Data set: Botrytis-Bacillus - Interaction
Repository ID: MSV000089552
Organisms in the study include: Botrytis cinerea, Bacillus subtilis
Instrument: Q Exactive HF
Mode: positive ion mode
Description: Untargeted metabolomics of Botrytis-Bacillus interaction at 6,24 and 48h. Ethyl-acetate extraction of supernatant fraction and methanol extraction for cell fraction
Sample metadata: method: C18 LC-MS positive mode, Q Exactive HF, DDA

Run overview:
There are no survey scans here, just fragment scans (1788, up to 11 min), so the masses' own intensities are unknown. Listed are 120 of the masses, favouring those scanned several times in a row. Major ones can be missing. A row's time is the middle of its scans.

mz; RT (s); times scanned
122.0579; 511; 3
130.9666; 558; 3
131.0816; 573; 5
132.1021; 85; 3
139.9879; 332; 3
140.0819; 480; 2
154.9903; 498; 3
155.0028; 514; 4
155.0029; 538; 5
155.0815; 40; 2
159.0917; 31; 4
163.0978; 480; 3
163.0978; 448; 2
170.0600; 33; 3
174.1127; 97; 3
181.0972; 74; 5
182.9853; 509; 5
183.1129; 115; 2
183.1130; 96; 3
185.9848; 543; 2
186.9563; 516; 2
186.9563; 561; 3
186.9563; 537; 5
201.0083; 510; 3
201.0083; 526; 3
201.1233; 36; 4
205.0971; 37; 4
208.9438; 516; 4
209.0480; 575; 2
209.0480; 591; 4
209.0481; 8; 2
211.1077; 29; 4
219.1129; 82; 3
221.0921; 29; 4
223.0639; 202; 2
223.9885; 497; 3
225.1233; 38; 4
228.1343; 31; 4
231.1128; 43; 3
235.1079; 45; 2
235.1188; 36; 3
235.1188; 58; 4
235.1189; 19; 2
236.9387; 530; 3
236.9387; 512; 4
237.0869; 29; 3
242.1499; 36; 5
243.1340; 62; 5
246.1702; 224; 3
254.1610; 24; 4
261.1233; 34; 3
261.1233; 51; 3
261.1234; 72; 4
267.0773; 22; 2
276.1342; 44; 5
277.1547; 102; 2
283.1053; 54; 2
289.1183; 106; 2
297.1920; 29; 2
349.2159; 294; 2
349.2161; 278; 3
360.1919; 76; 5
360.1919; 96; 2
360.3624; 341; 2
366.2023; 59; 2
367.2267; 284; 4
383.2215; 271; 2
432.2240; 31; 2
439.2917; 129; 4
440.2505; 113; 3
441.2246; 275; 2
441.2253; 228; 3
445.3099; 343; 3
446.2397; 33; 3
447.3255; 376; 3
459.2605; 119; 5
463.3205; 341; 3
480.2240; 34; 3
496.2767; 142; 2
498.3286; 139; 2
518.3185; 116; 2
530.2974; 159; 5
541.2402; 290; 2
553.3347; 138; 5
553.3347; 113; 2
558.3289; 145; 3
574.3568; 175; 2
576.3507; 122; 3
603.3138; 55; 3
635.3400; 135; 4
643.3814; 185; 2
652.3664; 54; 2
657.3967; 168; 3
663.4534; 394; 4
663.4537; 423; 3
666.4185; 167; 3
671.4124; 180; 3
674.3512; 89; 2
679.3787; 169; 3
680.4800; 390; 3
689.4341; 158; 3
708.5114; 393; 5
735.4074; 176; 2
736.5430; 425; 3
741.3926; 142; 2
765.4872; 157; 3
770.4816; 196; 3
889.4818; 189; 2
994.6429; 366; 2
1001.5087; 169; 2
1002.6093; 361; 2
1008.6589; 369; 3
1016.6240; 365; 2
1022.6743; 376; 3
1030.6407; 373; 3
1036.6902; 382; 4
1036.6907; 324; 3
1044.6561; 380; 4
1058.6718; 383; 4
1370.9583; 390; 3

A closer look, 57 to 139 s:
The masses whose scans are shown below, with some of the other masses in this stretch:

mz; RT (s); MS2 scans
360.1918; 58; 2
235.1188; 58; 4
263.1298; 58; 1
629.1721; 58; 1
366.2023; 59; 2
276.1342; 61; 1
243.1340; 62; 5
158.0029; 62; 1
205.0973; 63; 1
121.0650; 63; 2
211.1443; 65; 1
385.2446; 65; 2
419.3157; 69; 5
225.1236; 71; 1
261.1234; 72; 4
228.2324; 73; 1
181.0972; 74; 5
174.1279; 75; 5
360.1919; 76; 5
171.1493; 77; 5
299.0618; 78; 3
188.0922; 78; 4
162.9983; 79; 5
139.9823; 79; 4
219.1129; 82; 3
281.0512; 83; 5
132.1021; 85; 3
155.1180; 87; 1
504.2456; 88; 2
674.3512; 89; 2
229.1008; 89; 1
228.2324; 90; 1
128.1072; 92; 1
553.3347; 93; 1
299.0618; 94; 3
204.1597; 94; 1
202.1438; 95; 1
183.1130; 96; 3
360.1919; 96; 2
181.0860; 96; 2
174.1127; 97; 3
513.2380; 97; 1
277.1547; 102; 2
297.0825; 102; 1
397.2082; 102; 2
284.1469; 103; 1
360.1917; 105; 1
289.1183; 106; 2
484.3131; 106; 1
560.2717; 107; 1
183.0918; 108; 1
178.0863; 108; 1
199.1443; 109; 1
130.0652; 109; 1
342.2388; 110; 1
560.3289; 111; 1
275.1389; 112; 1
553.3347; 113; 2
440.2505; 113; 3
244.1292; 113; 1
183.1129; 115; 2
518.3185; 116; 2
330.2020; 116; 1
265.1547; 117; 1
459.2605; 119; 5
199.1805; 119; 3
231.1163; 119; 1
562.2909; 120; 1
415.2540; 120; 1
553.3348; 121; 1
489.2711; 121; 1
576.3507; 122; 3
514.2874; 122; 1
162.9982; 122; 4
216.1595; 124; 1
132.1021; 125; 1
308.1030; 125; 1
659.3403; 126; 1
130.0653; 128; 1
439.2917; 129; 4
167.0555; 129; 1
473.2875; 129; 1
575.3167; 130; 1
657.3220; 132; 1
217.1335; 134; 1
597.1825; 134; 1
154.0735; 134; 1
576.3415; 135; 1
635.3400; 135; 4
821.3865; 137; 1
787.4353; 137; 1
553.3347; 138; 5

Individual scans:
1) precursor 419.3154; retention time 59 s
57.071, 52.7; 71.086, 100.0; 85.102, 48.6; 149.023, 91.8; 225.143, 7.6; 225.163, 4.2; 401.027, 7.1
C26H43O4+; most likely C26H42O4 as [M+H]+. No structure assigned. (p = 0.97).
Peak formulas, by exact mass:
m/z 57.071 C4H9+
m/z 71.086 C5H11+
m/z 85.102 C6H13+
m/z 149.023 C8H5O3+

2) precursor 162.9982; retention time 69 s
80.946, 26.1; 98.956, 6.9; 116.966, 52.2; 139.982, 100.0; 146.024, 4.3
Likely inorganic or metal-containing ion. (p = 0.80)

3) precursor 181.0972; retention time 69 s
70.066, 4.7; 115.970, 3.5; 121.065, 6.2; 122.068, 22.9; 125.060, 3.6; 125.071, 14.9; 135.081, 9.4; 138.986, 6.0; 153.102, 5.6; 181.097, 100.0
Composition C9H13N2O2+; not identified further.

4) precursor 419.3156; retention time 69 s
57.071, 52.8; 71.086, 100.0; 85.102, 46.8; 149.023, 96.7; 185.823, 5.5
C26H43O4+; most likely C26H42O4 as [M+H]+. No structure assigned. (p = 0.98). Class: Benzene and substituted derivatives.
Peak formulas, by exact mass:
m/z 57.071 C4H9+
m/z 71.086 C5H11+
m/z 85.102 C6H13+
m/z 149.023 C8H5O3+

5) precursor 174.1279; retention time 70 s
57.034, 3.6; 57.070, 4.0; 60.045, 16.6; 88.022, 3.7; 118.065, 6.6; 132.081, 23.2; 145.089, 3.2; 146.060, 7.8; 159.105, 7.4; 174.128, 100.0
[M+H]+ of C12H15N, probably 2,2,4-Trimethyl-1,2-dihydroquinoline, CC1=CC(C)(C)Nc2ccccc21. (p = 0.73).
Peak formulas, by exact mass:
m/z 57.070 C4H9+ (loss of C8H7N)
m/z 118.065 C8H8N+ (loss of C4H8)
m/z 132.081 C9H10N+ (loss of C3H6)
m/z 145.089 C10H11N+•
m/z 159.105 C11H13N+•
m/z 174.128 precursor
Possible structures for C12H15N [M+H]+ (probability):
2,2,4-Trimethyl-1,2-dihydroquinoline, CC1=CC(C)(C)Nc2ccccc21, p=73%
other, p=27%

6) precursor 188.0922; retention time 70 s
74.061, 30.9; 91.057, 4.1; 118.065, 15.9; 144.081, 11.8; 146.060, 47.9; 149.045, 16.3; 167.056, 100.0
Likely siloxane background ion. (p = 0.95)

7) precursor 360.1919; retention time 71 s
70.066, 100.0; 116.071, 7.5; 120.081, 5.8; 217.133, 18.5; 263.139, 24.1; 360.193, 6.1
[M+H]+ of C19H25N3O4; a weak lead is Pro-Pro-Phe, O=C(O)C(Cc1ccccc1)NC(=O)C1CCCN1C(=O)C1CCCN1 or something close to it. (p = 0.58). Class: Polypeptides.
Peak formulas, by exact mass:
m/z 70.066 C4H8N+
m/z 116.071 C5H10NO2+
m/z 120.081 C8H10N+
m/z 217.133 C13H17N2O+ (loss of C6H9NO3)
m/z 263.139 C14H19N2O3+ (loss of C5H7NO)
m/z 360.193 precursor

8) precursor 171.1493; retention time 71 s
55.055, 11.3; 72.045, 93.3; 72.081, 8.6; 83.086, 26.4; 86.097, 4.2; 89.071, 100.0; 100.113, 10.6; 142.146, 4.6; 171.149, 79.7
C9H19N2O+; most likely C9H18N2O as [M+H]+. No structure assigned. (p = 0.89).
Peak formulas, by exact mass:
m/z 55.055 C4H7+ (loss of C5H12N2O)
m/z 72.045 C3H6NO+ (loss of C6H13N)
m/z 72.081 C4H10N+ (loss of C5H9NO)
m/z 83.086 C6H11+ (loss of C3H8N2O)
m/z 86.097 C5H12N+ (loss of C4H7NO)
m/z 89.071 C3H9N2O+ (loss of C6H10)
m/z 100.113 C6H14N+ (loss of C3H5NO)
m/z 171.149 precursor
Possible structures for C9H18N2O [M+H]+ (probability):
3-Cyclohexyl-1,1-dimethylurea, CN(C)C(=O)NC1CCCCC1, p=28%
other, p=72%

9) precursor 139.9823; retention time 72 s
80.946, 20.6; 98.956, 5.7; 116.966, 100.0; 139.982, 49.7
Likely inorganic or metal-containing ion. A better scan would help confirm this. (p = 0.78)

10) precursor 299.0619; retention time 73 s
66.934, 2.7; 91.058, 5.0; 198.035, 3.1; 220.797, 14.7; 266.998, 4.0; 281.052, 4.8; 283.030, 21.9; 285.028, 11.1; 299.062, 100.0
Likely metal adduct ion. (p = 0.52)

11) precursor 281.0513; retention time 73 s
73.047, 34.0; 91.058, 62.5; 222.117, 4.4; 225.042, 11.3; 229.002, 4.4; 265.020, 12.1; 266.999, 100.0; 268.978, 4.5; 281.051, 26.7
Likely siloxane background ion. (p = 0.95)

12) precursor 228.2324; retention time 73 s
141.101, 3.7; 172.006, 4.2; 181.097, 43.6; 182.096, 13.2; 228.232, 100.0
Tentative composition C14H30NO+. A better scan would help confirm this.

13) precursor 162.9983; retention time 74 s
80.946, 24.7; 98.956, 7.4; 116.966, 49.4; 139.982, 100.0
Likely inorganic or metal-containing ion. (p = 0.80)

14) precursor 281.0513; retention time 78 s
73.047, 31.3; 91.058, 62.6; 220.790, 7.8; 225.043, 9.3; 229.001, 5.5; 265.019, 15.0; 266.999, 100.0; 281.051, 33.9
Likely siloxane background ion. (p = 0.95)

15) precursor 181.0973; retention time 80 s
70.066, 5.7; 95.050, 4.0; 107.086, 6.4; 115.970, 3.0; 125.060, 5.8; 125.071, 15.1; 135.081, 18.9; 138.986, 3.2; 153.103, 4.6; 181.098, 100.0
Composition C9H13N2O2+; not identified further. (p = 0.97).
Peak formulas, by exact mass:
m/z 70.066 C4H8N+ (loss of C5H5NO2)
m/z 95.050 C6H7O+ (loss of C3H6N2O)
m/z 107.086 C8H11+ (loss of CH2N2O2)
m/z 125.060 C7H9O2+ (loss of C2H4N2)
m/z 125.071 C6H9N2O+ (loss of C3H4O)
m/z 153.103 C8H13N2O+ (loss of CO)
m/z 181.098 precursor

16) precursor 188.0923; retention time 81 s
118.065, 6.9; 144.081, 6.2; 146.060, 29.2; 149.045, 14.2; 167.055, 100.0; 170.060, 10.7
Likely siloxane background ion. (p = 0.95)

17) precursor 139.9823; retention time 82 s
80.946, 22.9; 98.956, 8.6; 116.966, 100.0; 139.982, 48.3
Likely inorganic or metal-containing ion. (p = 0.80)

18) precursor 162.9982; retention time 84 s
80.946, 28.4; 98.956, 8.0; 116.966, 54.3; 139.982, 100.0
Likely inorganic or metal-containing ion. (p = 0.80)

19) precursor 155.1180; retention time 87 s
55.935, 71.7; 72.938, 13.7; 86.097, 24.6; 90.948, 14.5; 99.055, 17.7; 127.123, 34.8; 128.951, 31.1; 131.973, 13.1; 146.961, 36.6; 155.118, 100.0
Tentative composition C8H15N2O+.

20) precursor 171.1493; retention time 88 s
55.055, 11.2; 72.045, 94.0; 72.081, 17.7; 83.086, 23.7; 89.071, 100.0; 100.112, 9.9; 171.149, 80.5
C9H19N2O+; most likely C9H18N2O as [M+H]+. No structure assigned. (p = 0.89).
Peak formulas, by exact mass:
m/z 55.055 C4H7+ (loss of C5H12N2O)
m/z 72.045 C3H6NO+ (loss of C6H13N)
m/z 72.081 C4H10N+ (loss of C5H9NO)
m/z 83.086 C6H11+ (loss of C3H8N2O)
m/z 89.071 C3H9N2O+ (loss of C6H10)
m/z 100.112 C6H14N+ (loss of C3H5NO)
m/z 171.149 precursor
Possible structures for C9H18N2O [M+H]+ (probability):
3-Cyclohexyl-1,1-dimethylurea, CN(C)C(=O)NC1CCCCC1, p=28%
other, p=72%

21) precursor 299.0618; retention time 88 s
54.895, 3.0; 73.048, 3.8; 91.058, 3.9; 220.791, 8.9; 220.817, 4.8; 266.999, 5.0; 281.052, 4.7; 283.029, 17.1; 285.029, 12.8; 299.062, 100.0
Likely metal adduct ion. (p = 0.52)

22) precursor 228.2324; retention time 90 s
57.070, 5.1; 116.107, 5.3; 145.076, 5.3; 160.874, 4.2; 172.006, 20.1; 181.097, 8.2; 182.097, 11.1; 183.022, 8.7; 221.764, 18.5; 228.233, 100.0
Composition C14H30NO+; not identified further. A better scan would help confirm this.

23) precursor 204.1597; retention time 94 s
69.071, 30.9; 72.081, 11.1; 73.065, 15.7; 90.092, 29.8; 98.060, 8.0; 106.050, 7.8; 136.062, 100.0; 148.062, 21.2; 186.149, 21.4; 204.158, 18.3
C10H22NO3+; most likely C10H21NO3 as [M+H]+. No structure assigned.

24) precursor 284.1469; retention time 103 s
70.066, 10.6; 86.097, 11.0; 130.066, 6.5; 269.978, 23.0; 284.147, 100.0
C12H23NNaO5+; most likely C12H23NO5 as [M+Na]+. No structure assigned. This ion alone may not settle the call. (p = 0.84).
Peak formulas, by exact mass:
m/z 70.066 C4H8N+
m/z 86.097 C5H12N+ (loss of C7H11NaO5)
m/z 130.066 C9H8N+
m/z 284.147 precursor

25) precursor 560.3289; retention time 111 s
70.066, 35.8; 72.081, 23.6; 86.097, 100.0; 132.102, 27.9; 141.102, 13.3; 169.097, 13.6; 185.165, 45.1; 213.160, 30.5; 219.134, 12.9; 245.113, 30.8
C25H46N5O9+; most likely C25H45N5O9 as [M+H]+. No structure assigned. (p = 0.87). Class: Carboxylic acids and derivatives.
Peak formulas, by exact mass:
m/z 70.066 C4H8N+
m/z 72.081 C4H10N+
m/z 86.097 C5H12N+
m/z 132.102 C6H14NO2+
m/z 141.102 C7H13N2O+
m/z 169.097 C8H13N2O2+
m/z 185.165 C10H21N2O+
m/z 213.160 C11H21N2O2+
m/z 219.134 C9H19N2O4+
m/z 245.113 C10H17N2O5+

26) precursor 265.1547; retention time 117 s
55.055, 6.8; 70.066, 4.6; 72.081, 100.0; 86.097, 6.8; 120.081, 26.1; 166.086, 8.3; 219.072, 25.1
[M+H]+ of C14H20N2O3; probably Valylphenylalanine, CC(C)C(N)C(=O)NC(Cc1ccccc1)C(=O)O or a near isomer. (p = 0.84). Class: Carboxylic acids and derivatives.
Peak formulas, by exact mass:
m/z 55.055 C4H7+
m/z 70.066 C4H8N+ (loss of C10H13NO3)
m/z 72.081 C4H10N+ (loss of C10H11NO3)
m/z 86.097 C5H12N+ (loss of C9H9NO3)
m/z 120.081 C8H10N+ (loss of C6H11NO3)
m/z 166.086 C9H12NO2+ (loss of C5H9NO)
Possible structures for C14H20N2O3 [M+H]+ (probability):
Valylphenylalanine, CC(C)C(N)C(=O)NC(Cc1ccccc1)C(=O)O, p=37%
other, p=63%

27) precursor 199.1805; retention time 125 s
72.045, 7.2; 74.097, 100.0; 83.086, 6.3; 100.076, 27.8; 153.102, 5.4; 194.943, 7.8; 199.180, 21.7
C11H23N2O+; most likely C11H22N2O as [M+H]+. No structure assigned. (p = 0.95). Class: Organic carbonic acids and derivatives.
Peak formulas, by exact mass:
m/z 72.045 C3H6NO+ (loss of C8H17N)
m/z 74.097 C4H12N+ (loss of C7H11NO)
m/z 83.086 C6H11+ (loss of C5H12N2O)
m/z 100.076 C5H10NO+ (loss of C6H13N)
m/z 199.180 precursor
Possible structures for C11H22N2O [M+H]+ (probability):
3-cyclohexyl-1,1-diethylurea, CCN(CC)C(=O)NC1CCCCC1, p=20%
other, p=80%

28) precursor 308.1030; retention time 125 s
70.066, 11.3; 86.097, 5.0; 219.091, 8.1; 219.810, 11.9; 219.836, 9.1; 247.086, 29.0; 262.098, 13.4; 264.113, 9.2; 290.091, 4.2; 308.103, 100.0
C17H14N3O3+; most likely C17H13N3O3 as [M+H]+. No structure assigned.

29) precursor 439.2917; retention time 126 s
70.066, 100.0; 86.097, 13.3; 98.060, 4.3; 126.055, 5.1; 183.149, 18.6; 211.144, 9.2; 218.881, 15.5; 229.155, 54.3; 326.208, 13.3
C22H39N4O5+; most likely C22H38N4O5 as [M+H]+. No structure assigned. (p = 0.99). Class: Polypeptides.
Peak formulas, by exact mass:
m/z 70.066 C4H8N+
m/z 86.097 C5H12N+
m/z 98.060 C5H8NO+
m/z 126.055 C6H8NO2+
m/z 183.149 C10H19N2O+
m/z 211.144 C11H19N2O2+
m/z 229.155 C11H21N2O3+
m/z 326.208 C16H28N3O4+ (loss of C6H11NO)
Possible structures for C22H38N4O5 [M+H]+ (probability):
CC(C)CC(N)C(=O)N1CCCC1C(=O)N1CCCC1C(=O)NC(CC(C)C)C(=O)O, p=4%
CCC(C)C(NC(=O)C1CCCN1C(=O)C1CCCN1C(=O)C(N)CC(C)C)C(=O)O (in silico), p=4%
CCC(C)C(N)C(=O)N1CCCC1C(=O)N1CCCC1C(=O)NC(C(=O)O)C(C)CC (in silico), p=3%
CCC(C)C(N)C(=O)N1CCCC1C(=O)N1CCCC1C(=O)NC(CC(C)C)C(=O)O (in silico), p=3%
other, p=86%

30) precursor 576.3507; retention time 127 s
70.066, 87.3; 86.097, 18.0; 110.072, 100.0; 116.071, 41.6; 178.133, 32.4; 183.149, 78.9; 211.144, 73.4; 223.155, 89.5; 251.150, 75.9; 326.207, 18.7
C28H46N7O6+; most likely C28H45N7O6 as [M+H]+. No structure assigned. (p = 1.00). Class: Polypeptides.
Peak formulas, by exact mass:
m/z 70.066 C4H8N+
m/z 86.097 C5H12N+
m/z 110.072 C5H8N3+
m/z 116.071 C5H10NO2+
m/z 178.133 C10H16N3+
m/z 183.149 C10H19N2O+
m/z 211.144 C11H19N2O2+
m/z 223.155 C11H19N4O+
m/z 251.150 C12H19N4O2+

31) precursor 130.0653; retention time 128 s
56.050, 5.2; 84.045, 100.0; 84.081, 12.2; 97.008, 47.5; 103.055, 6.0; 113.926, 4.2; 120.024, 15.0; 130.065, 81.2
Tentative composition C9H8N+. Some main peaks are unassigned, so the spectrum may be mixed.

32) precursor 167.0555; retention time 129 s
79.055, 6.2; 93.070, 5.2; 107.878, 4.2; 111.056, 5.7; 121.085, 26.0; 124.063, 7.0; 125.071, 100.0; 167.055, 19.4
Fragments with one fitting formula: 111.056 C5H7N2O+. No formula scored well. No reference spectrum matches.

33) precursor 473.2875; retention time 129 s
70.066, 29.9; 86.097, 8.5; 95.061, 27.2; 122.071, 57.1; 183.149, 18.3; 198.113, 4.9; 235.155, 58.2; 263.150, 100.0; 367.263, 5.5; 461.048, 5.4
Fragments with one fitting formula: 122.071 C6H8N3+, 95.061 C5H7N2+, 86.097 C5H12N+, 70.066 C4H8N+. Often a marker: 70.066 (proline immonium); isomers are possible. Candidate ion formulas, none certain: C24H37N6O4+, score 0.11. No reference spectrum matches.

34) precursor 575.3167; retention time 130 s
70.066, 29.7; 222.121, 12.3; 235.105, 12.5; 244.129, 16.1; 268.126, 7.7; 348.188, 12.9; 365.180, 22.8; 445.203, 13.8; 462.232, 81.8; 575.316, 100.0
[M+Na]+ of C26H44N6O7; a weak lead is CCC(C)C(NC(=O)C(N)CC(N)=O)C(=O)N1CCCC1C(=O)N1CCCC1C(=O)NC(CC(C)C)C(=O)O or something close to it. (p = 0.52).
Peak formulas, by exact mass:
m/z 70.066 C4H8N+
m/z 244.129 C10H18N3O4+
m/z 268.126 C7H18N5O6+
m/z 348.188 C13H26N5O6+
m/z 365.180 C15H26N4NaO5+
m/z 462.232 C20H33N5NaO6+ (loss of C6H11NO)
m/z 575.316 precursor
Possible structures for C26H44N6O7 [M+Na]+ (probability):
CCC(C)C(NC(=O)C(N)CC(N)=O)C(=O)N1CCCC1C(=O)N1CCCC1C(=O)NC(CC(C)C)C(=O)O, p=43%
CCC(C)C(NC(=O)C1CCCN1C(=O)C1CCCN1C(=O)C(NC(=O)C(N)CC(N)=O)C(C)CC)C(=O)O (in silico), p=3%
other, p=54%

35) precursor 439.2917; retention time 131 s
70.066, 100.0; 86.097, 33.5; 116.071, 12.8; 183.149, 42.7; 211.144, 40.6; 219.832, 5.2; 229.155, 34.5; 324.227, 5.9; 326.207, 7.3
C22H39N4O5+; most likely C22H38N4O5 as [M+H]+. No structure assigned. (p = 0.99).
Peak formulas, by exact mass:
m/z 70.066 C4H8N+
m/z 86.097 C5H12N+
m/z 116.071 C5H10NO2+
m/z 183.149 C10H19N2O+
m/z 211.144 C11H19N2O2+
m/z 229.155 C11H21N2O3+
Possible structures for C22H38N4O5 [M+H]+ (probability):
CC(C)CC(N)C(=O)N1CCCC1C(=O)N1CCCC1C(=O)NC(CC(C)C)C(=O)O, p=4%
CCC(C)C(NC(=O)C1CCCN1C(=O)C1CCCN1C(=O)C(N)CC(C)C)C(=O)O (in silico), p=4%
CCC(C)C(N)C(=O)N1CCCC1C(=O)N1CCCC1C(=O)NC(C(=O)O)C(C)CC (in silico), p=3%
CCC(C)C(N)C(=O)N1CCCC1C(=O)N1CCCC1C(=O)NC(CC(C)C)C(=O)O (in silico), p=3%
other, p=86%

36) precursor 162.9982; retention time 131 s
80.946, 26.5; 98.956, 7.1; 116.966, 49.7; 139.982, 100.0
Likely inorganic or metal-containing ion. (p = 0.80)

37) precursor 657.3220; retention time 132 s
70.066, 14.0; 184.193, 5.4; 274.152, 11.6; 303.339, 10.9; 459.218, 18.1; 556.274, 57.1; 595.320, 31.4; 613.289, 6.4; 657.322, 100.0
C30H46N6NaO9+; most likely C30H46N6O9 as [M+Na]+. No structure assigned. (p = 0.88). Class: Polypeptides.
Peak formulas, by exact mass:
m/z 70.066 C4H8N+
m/z 556.274 C26H39N5NaO7+ (loss of C4H7NO2)
m/z 657.322 precursor

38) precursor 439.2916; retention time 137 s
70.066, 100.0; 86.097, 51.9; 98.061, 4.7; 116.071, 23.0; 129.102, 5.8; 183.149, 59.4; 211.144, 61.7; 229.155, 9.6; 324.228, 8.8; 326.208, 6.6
C22H39N4O5+; most likely C22H38N4O5 as [M+H]+. No structure assigned. (p = 0.96).
Peak formulas, by exact mass:
m/z 70.066 C4H8N+
m/z 86.097 C5H12N+
m/z 98.061 C5H8NO+
m/z 116.071 C5H10NO2+
m/z 129.102 C6H13N2O+
m/z 183.149 C10H19N2O+
m/z 211.144 C11H19N2O2+
m/z 229.155 C11H21N2O3+
m/z 324.228 C17H30N3O3+ (loss of C5H9NO2)
m/z 326.208 C16H28N3O4+ (loss of C6H11NO)
Possible structures for C22H38N4O5 [M+H]+ (probability):
CC(C)CC(N)C(=O)N1CCCC1C(=O)N1CCCC1C(=O)NC(CC(C)C)C(=O)O, p=4%
CCC(C)C(NC(=O)C1CCCN1C(=O)C1CCCN1C(=O)C(N)CC(C)C)C(=O)O (in silico), p=4%
CCC(C)C(N)C(=O)N1CCCC1C(=O)N1CCCC1C(=O)NC(C(=O)O)C(C)CC (in silico), p=3%
CCC(C)C(N)C(=O)N1CCCC1C(=O)N1CCCC1C(=O)NC(CC(C)C)C(=O)O (in silico), p=3%
other, p=86%

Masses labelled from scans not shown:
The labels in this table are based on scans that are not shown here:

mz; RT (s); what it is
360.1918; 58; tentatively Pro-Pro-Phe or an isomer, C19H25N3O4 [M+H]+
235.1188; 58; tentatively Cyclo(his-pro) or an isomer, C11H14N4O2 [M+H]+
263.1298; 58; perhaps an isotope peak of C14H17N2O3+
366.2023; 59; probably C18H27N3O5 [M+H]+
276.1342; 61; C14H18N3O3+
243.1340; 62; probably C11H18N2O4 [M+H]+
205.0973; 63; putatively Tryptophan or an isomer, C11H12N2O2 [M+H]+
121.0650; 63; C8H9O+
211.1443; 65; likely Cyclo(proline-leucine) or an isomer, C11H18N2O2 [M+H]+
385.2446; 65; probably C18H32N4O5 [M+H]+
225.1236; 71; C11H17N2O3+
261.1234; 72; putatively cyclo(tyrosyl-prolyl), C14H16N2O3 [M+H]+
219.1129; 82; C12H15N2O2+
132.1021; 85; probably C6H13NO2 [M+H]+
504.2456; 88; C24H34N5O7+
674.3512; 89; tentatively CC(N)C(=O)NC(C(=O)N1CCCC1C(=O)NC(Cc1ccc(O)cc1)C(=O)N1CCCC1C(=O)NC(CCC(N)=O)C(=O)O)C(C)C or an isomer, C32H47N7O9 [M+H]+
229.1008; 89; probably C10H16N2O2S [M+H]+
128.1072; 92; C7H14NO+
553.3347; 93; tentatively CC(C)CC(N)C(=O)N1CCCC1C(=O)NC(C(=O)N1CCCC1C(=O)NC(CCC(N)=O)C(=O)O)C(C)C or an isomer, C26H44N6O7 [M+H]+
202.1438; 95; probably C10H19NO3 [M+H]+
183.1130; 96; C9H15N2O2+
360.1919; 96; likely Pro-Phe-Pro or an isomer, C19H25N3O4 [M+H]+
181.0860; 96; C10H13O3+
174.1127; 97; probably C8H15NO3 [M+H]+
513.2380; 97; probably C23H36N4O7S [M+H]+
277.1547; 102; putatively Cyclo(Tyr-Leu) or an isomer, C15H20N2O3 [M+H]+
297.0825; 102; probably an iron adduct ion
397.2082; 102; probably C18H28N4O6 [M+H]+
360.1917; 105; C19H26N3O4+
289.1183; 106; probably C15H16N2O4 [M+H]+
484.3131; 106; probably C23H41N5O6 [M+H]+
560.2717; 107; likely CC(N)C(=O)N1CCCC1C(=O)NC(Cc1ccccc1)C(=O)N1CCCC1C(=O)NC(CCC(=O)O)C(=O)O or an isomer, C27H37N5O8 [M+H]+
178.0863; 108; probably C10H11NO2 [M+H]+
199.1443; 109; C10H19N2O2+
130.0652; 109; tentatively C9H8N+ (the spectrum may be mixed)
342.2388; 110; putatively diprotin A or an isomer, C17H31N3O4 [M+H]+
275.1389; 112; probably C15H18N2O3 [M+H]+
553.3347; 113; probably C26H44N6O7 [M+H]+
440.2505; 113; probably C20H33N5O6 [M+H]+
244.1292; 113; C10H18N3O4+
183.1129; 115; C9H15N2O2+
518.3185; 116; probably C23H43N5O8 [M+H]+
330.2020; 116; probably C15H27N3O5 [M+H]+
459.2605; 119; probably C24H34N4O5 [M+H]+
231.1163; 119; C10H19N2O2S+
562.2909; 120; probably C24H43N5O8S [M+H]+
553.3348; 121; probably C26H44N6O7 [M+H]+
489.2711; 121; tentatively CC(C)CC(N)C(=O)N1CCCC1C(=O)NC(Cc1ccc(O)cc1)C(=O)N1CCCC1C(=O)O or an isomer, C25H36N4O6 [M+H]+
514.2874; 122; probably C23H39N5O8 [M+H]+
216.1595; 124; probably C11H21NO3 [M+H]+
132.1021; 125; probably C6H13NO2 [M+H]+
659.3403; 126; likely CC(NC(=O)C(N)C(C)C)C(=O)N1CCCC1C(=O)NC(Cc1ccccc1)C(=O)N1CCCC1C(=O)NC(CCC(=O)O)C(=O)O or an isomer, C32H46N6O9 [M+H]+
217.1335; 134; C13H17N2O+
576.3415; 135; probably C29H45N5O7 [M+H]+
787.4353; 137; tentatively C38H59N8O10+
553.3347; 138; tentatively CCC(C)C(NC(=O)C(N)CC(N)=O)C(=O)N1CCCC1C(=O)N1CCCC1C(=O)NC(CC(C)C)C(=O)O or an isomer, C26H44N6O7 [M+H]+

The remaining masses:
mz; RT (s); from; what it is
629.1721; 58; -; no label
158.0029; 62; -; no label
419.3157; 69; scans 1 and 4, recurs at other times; probably C26H42O4 [M+H]+ (perhaps background, or a peak's tail)
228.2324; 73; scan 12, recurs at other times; tentatively C14H30NO+ (perhaps background, or a peak's tail)
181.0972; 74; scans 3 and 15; probably C9H13N2O2+
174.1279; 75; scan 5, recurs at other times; likely 2,2,4-Trimethyl-1,2-dihydroquinoline, C12H15N [M+H]+, usually a lab contaminant (perhaps background, or a peak's tail)
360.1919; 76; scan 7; tentatively Pro-Pro-Phe or an isomer, C19H25N3O4 [M+H]+
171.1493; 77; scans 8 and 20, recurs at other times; probably C9H18N2O [M+H]+ (perhaps background, or a peak's tail)
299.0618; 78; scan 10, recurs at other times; probably a metal adduct ion (perhaps background, or a peak's tail)
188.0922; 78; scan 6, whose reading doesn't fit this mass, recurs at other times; no label (perhaps background, or a peak's tail)
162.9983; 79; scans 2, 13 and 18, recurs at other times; probably an inorganic or metal-containing ion (perhaps background, or a peak's tail)
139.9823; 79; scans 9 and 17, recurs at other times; probably an inorganic or metal-containing ion (perhaps background, or a peak's tail)
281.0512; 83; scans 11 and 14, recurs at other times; probably a siloxane background ion (perhaps background, or a peak's tail)
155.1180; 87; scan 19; tentatively C8H15N2O+
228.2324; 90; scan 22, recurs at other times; probably C14H30NO+ (perhaps background, or a peak's tail)
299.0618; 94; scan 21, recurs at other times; probably a metal adduct ion (perhaps background, or a peak's tail)
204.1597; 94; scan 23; probably C10H21NO3 [M+H]+
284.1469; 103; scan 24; probably C12H23NO5 [M+Na]+
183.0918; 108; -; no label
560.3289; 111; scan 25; probably C25H45N5O9 [M+H]+
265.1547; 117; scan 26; likely Valylphenylalanine or an isomer, C14H20N2O3 [M+H]+
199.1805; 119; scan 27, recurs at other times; probably C11H22N2O [M+H]+ (perhaps background, or a peak's tail)
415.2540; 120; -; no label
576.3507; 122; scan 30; probably C28H45N7O6 [M+H]+
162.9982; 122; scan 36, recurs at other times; probably an inorganic or metal-containing ion (perhaps background, or a peak's tail)
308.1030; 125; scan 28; probably C17H13N3O3 [M+H]+
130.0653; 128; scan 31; tentatively C9H8N+ (the spectrum may be mixed)
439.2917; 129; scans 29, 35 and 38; probably C22H38N4O5 [M+H]+
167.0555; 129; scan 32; no label
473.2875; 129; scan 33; no label
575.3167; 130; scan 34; tentatively CCC(C)C(NC(=O)C(N)CC(N)=O)C(=O)N1CCCC1C(=O)N1CCCC1C(=O)NC(CC(C)C)C(=O)O or an isomer, C26H44N6O7 [M+Na]+
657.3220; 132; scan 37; probably C30H46N6O9 [M+Na]+
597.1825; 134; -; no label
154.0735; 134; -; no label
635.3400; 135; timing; probably [M+H]+ of the molecule that gives 657.3220 (C30H46N6O9)
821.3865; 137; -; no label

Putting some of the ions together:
- At 132 s, 2 masses probably come from one molecule, C30H46N6O9: 657.3220 [M+Na]+ and 635.3400 [M+H]+.